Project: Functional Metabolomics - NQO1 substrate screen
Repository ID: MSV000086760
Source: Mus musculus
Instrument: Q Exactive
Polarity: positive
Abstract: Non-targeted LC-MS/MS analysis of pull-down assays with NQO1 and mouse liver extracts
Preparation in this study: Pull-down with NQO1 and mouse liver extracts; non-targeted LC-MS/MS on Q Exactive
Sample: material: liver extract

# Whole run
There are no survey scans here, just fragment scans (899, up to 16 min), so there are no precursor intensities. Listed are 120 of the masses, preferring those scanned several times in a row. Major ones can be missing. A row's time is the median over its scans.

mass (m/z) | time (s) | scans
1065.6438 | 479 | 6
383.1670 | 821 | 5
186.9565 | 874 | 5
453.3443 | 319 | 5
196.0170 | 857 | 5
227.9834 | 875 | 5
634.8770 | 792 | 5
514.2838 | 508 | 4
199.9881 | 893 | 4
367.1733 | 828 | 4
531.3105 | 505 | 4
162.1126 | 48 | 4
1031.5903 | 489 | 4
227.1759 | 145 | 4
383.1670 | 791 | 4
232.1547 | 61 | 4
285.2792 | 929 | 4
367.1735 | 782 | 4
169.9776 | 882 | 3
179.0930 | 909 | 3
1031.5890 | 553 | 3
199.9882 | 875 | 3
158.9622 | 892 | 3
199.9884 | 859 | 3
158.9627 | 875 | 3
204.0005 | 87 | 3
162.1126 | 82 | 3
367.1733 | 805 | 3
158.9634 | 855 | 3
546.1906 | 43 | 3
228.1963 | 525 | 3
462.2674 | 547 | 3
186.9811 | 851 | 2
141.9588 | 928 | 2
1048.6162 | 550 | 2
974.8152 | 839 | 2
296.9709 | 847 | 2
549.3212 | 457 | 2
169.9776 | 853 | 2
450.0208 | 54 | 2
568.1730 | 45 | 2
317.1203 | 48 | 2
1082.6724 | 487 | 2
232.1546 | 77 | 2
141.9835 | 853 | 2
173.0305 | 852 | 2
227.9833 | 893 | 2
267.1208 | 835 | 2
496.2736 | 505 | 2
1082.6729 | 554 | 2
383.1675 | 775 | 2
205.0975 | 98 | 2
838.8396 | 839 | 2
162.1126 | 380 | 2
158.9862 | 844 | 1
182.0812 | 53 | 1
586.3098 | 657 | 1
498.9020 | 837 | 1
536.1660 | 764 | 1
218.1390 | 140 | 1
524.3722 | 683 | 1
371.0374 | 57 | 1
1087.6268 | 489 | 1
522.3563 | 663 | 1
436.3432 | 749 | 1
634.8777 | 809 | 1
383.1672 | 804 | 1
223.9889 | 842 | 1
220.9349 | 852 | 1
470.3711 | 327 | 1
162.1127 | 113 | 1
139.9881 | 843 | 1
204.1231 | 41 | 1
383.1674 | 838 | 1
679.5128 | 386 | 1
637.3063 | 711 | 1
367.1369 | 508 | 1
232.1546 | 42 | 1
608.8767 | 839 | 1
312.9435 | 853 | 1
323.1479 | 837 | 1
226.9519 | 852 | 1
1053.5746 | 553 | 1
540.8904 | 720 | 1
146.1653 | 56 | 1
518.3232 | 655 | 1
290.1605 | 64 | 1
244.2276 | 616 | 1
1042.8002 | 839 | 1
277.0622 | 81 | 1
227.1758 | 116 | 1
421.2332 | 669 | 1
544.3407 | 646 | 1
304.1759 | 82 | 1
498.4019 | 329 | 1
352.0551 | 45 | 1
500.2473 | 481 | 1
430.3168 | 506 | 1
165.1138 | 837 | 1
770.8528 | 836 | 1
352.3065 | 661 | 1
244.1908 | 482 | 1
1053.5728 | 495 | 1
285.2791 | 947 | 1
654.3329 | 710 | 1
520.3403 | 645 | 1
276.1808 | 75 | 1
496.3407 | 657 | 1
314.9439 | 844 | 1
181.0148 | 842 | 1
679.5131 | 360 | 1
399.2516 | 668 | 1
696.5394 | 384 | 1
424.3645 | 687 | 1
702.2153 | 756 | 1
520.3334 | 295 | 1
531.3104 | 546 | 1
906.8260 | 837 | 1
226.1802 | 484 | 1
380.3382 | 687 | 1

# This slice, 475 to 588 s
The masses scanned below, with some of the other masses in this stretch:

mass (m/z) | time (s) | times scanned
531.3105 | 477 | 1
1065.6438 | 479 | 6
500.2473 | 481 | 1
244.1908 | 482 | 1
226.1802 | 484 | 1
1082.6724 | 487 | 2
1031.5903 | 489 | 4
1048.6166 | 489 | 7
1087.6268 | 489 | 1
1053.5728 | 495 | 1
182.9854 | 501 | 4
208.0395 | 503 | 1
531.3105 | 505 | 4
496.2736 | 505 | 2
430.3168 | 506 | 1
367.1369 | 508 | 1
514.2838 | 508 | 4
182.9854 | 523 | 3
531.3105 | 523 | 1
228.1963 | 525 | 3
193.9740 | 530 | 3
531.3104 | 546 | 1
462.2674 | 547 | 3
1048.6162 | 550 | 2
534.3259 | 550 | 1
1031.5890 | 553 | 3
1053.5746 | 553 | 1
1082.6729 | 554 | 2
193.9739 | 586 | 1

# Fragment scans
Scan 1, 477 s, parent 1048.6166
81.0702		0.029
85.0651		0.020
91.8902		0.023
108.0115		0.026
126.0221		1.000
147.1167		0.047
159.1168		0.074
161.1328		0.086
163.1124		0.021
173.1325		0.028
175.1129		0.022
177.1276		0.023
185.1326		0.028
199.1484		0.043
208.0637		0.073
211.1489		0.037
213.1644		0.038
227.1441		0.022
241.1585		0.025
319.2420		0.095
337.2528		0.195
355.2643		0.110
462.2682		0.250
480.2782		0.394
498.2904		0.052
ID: Ion formula C52H94N3O14S2+; adduct and structure open. This ion alone may not settle the call.
Peak formulas, by exact mass:
- 126.0221: C2H8NO3S+
- 147.1167: C11H15+
- 159.1168: C12H15+
- 161.1328: C12H17+
- 199.1484: C15H19+
- 208.0637: C7H14NO4S+
- 355.2643: C24H35O2+
- 480.2782: C26H42NO5S+

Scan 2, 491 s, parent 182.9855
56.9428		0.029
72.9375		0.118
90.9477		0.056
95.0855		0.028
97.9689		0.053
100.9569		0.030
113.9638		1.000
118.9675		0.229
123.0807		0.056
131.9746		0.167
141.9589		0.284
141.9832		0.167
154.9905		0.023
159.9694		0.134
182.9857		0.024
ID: Probably not a sample metabolite as such: iron adduct ion, FeC5H7N2O2+.

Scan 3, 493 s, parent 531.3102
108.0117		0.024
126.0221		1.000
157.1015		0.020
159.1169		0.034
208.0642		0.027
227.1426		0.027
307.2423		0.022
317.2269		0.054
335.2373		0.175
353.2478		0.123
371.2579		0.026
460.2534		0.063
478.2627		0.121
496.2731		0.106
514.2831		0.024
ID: Ion formula probably C26H47N2O7S+. Likely class: Steroids and steroid derivatives.
Peak formulas, by exact mass:
- 126.0221: C2H8NO3S+
- 460.2534: C26H38NO4S+
- 478.2627: C26H40NO5S+ (2 H2O + NH3 lost)
- 496.2731: C26H42NO6S+ (H2O + NH3 lost)
Chance of each structure for C26H43NO7S [M+NH4]+:
- CC(CCC(=O)NCCS(=O)(=O)O)C1CCC2C3C(=O)C(O)C4CC(O)CCC4(C)C3CCC12C (in silico) 0.14
- none of these 0.86

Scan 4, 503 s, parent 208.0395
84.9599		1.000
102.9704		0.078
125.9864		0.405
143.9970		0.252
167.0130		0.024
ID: Probably not a sample metabolite as such: calcium adduct ion, CaC7H10N3O2+.

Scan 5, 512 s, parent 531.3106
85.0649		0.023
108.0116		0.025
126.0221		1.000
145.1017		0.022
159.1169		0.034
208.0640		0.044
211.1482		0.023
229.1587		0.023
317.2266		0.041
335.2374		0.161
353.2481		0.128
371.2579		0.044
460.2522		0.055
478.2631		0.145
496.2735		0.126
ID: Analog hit: taurohyocholic acid | CC(CCC(=O)NCCS(=O)(=O)O)C1CCC2C3C(O)C(O)C4CC(O)CCC4(C)C3CCC12C | [M+NH4]+ | delta -2.0157 | -H2. (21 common, 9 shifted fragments) Formula C26H43NO7S, [M+NH4]+. Treat the relationship as a lead only.
Peak formulas, by exact mass:
- 85.0649: C5H9O+
- 108.0116: C2H6NO2S+
- 126.0221: C2H8NO3S+
- 145.1017: C11H13+
- 159.1169: C12H15+
- 208.0640: C7H14NO4S+
- 211.1482: C16H19+

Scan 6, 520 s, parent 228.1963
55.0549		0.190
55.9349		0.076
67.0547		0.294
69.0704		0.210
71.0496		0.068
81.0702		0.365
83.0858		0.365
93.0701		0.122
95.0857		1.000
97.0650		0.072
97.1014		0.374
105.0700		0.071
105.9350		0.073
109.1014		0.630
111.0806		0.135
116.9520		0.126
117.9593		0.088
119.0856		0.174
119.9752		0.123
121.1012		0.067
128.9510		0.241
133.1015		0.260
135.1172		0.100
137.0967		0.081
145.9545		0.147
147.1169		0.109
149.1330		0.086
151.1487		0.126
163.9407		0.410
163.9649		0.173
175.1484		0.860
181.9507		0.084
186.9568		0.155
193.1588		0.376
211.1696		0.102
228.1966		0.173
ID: Ion formula C13H26NO2+; adduct and structure open. Likely class: Fatty Acyls.
Peak formulas, by exact mass:
- 55.0549: C4H7+
- 67.0547: C5H7+
- 69.0704: C5H9+
- 71.0496: C4H7O+
- 81.0702: C6H9+
- 83.0858: C6H11+
- 93.0701: C7H9+
- 95.0857: C7H11+
- 97.0650: C6H9O+
- 97.1014: C7H13+
- 105.0700: C8H9+
- 109.1014: C8H13+
- 111.0806: C7H11O+
- 119.0856: C9H11+
- 121.1012: C9H13+
- 133.1015: C10H13+
- 135.1172: C10H15+
- 147.1169: C11H15+
- 149.1330: C11H17+
- 151.1487: C11H19+ (C2H7NO2 lost)
- 175.1484: C13H19+ (2 H2O + NH3 lost)
- 193.1588: C13H21O+ (H2O + NH3 lost)
- 211.1696: C13H23O2+ (NH3 lost)
- 228.1966: C13H26NO2+ (precursor)

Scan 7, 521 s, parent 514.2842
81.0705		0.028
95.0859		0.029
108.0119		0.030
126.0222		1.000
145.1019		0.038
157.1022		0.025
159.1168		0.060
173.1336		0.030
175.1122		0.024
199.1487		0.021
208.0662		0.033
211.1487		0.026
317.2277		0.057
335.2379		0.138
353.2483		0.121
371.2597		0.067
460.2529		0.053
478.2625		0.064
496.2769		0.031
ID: Elutes with scan 5, and the two masses fit one molecule, C26H43NO7S, as [M+NH4]+ there and [M+H]+ here. That would make the ion C26H44NO7S+.
Peak formulas, by exact mass:
- 81.0705: C6H9+
- 95.0859: C7H11+
- 108.0119: C2H6NO2S+
- 126.0222: C2H8NO3S+
- 145.1019: C11H13+
- 159.1168: C12H15+
- 173.1336: C13H17+
- 175.1122: C12H15O+
- 199.1487: C15H19+
- 211.1487: C16H19+
- 335.2379: C24H31O+
- 353.2483: C24H33O2+
- 371.2597: C24H35O3+
- 478.2625: C26H40NO5S+ (2 H2O lost)

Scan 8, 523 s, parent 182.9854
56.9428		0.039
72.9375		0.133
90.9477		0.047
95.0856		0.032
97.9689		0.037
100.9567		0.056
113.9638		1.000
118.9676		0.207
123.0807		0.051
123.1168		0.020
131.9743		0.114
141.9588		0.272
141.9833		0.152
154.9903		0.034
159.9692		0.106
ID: Probably not a sample metabolite as such: iron adduct ion, FeC5H7N2O2+.

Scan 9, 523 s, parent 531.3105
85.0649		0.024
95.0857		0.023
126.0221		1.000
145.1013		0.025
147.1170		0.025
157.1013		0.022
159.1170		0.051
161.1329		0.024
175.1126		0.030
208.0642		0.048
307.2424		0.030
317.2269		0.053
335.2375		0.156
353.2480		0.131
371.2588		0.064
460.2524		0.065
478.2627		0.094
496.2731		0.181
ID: Level 3: related to the [M+NH4]+ ion of taurohyocholic acid, CC(CCC(=O)NCCS(=O)(=O)O)C1CCC2C3C(O)C(O)C4CC(O)CCC4(C)C3CCC12C, with -H2 (-2.0157 Da). (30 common, 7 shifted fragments) So [M+NH4]+ of C26H43NO7S. Most simply two fewer hydrogens (one more ring or double bond), position undetermined. The link is tentative.
Peak formulas, by exact mass:
- 85.0649: C5H9O+
- 95.0857: C7H11+
- 126.0221: C2H8NO3S+
- 145.1013: C11H13+
- 147.1170: C11H15+
- 157.1013: C12H13+
- 159.1170: C12H15+
- 161.1329: C12H17+
- 175.1126: C12H15O+
- 208.0642: C7H14NO4S+

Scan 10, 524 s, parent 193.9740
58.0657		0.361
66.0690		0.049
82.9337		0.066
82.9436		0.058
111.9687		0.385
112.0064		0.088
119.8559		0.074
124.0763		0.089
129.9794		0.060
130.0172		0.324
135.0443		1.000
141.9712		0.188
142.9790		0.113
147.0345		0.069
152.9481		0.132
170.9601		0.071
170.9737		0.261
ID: No annotation.

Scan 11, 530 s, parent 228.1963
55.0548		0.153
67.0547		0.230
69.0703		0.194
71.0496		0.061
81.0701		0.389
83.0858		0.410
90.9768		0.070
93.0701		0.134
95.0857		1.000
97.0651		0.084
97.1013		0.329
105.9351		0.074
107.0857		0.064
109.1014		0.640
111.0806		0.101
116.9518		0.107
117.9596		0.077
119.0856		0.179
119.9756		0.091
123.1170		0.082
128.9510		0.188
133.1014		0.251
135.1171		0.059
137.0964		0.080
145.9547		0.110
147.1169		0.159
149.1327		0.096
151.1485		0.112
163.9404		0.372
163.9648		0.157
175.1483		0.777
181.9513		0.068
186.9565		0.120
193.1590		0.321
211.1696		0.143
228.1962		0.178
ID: Ion formula C13H26NO2+; adduct and structure open.
Peak formulas, by exact mass:
- 55.0548: C4H7+
- 67.0547: C5H7+
- 69.0703: C5H9+
- 71.0496: C4H7O+
- 81.0701: C6H9+
- 83.0858: C6H11+
- 93.0701: C7H9+
- 95.0857: C7H11+
- 97.0651: C6H9O+
- 97.1013: C7H13+
- 107.0857: C8H11+
- 109.1014: C8H13+
- 111.0806: C7H11O+
- 119.0856: C9H11+
- 123.1170: C9H15+
- 133.1014: C10H13+
- 135.1171: C10H15+
- 147.1169: C11H15+
- 149.1327: C11H17+
- 151.1485: C11H19+ (C2H7NO2 lost)
- 175.1483: C13H19+ (2 H2O + NH3 lost)
- 193.1590: C13H21O+ (H2O + NH3 lost)
- 211.1696: C13H23O2+ (NH3 lost)
- 228.1962: C13H26NO2+ (precursor)

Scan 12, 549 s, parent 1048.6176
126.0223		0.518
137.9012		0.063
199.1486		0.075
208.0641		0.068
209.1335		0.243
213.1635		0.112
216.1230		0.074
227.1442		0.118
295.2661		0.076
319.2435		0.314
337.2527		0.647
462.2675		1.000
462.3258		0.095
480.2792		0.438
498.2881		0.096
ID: Ion formula C52H94N3O14S2+; adduct and structure open. This ion alone may not settle the call.
Peak formulas, by exact mass:
- 126.0223: C2H8NO3S+
- 199.1486: C15H19+
- 208.0641: C7H14NO4S+
- 209.1335: C16H17+
- 213.1635: C16H21+
- 216.1230: C10H18NO4+
- 227.1442: C16H19O+
- 319.2435: C24H31+
- 462.3258: C24H48NO5S+

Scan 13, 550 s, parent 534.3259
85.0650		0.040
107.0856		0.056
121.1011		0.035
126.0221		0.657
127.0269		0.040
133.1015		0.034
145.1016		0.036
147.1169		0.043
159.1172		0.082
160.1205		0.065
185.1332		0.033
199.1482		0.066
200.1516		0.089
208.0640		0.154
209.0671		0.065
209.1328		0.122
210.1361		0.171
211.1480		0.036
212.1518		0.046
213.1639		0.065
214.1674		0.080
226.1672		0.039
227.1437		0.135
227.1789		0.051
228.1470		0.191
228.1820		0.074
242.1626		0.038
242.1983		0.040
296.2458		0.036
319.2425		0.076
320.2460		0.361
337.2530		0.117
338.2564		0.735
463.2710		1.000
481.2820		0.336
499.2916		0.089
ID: Unknown.

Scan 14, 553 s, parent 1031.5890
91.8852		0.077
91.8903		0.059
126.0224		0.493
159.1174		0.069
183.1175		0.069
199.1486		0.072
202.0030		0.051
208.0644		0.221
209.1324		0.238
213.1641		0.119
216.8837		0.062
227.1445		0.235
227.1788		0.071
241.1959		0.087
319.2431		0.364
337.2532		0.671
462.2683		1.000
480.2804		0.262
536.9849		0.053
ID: Ion formula C52H91N2O14S2+; adduct and structure open. Likely class: Steroids and steroid derivatives.
Peak formulas, by exact mass:
- 126.0224: C2H8NO3S+
- 159.1174: C12H15+
- 183.1175: C14H15+
- 199.1486: C15H19+
- 208.0644: C7H14NO4S+
- 213.1641: C16H21+
- 227.1788: C17H23+
- 241.1959: C18H25+
- 462.2683: C26H40NO4S+

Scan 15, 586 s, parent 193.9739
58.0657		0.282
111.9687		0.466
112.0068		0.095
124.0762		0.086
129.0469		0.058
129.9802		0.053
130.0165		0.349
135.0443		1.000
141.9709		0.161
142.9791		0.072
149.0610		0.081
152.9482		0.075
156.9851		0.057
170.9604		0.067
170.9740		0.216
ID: Not annotated.

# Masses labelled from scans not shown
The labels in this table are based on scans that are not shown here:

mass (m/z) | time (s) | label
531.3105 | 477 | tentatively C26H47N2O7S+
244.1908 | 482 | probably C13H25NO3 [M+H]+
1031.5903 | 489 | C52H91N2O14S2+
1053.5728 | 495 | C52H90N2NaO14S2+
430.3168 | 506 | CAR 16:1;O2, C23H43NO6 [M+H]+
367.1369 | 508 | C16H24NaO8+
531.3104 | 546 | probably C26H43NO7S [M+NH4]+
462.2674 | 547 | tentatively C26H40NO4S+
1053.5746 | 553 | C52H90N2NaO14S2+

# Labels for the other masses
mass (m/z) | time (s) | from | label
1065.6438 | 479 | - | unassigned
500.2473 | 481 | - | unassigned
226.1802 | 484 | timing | probably [M+H-H2O]+ of the molecule that gives 244.1908 (C13H25NO3)
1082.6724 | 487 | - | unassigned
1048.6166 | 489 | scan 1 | probably C52H94N3O14S2+
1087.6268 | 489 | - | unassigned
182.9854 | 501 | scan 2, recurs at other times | probably an iron adduct ion (perhaps background, or a peak's tail)
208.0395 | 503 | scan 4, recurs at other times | probably a calcium adduct ion (perhaps background, or a peak's tail)
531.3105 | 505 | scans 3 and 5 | probably C26H43NO7S [M+NH4]+
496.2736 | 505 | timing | probably [M+H-H2O]+ of the molecule that gives 531.3105 (C26H43NO7S)
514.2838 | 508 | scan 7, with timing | probably [M+H]+ of the molecule that gives 531.3105 (C26H43NO7S)
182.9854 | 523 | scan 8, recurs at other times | probably an iron adduct ion (perhaps background, or a peak's tail)
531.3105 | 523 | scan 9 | probably C26H43NO7S [M+NH4]+
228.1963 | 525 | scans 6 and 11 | C13H26NO2+
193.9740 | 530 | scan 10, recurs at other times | unassigned (perhaps background, or a peak's tail)
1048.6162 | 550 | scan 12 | probably C52H94N3O14S2+
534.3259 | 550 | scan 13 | unassigned
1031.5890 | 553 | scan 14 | C52H91N2O14S2+
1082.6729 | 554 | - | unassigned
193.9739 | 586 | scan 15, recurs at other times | unassigned (perhaps background, or a peak's tail)

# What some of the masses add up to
- At 482 s, 2 masses probably come from one molecule, C13H25NO3: 244.1908 [M+H]+ and 226.1802 [M+H-H2O]+.
- At 505 s, 3 masses probably come from one molecule, C26H43NO7S: 531.3105 [M+NH4]+, 514.2838 [M+H]+ and 496.2736 [M+H-H2O]+.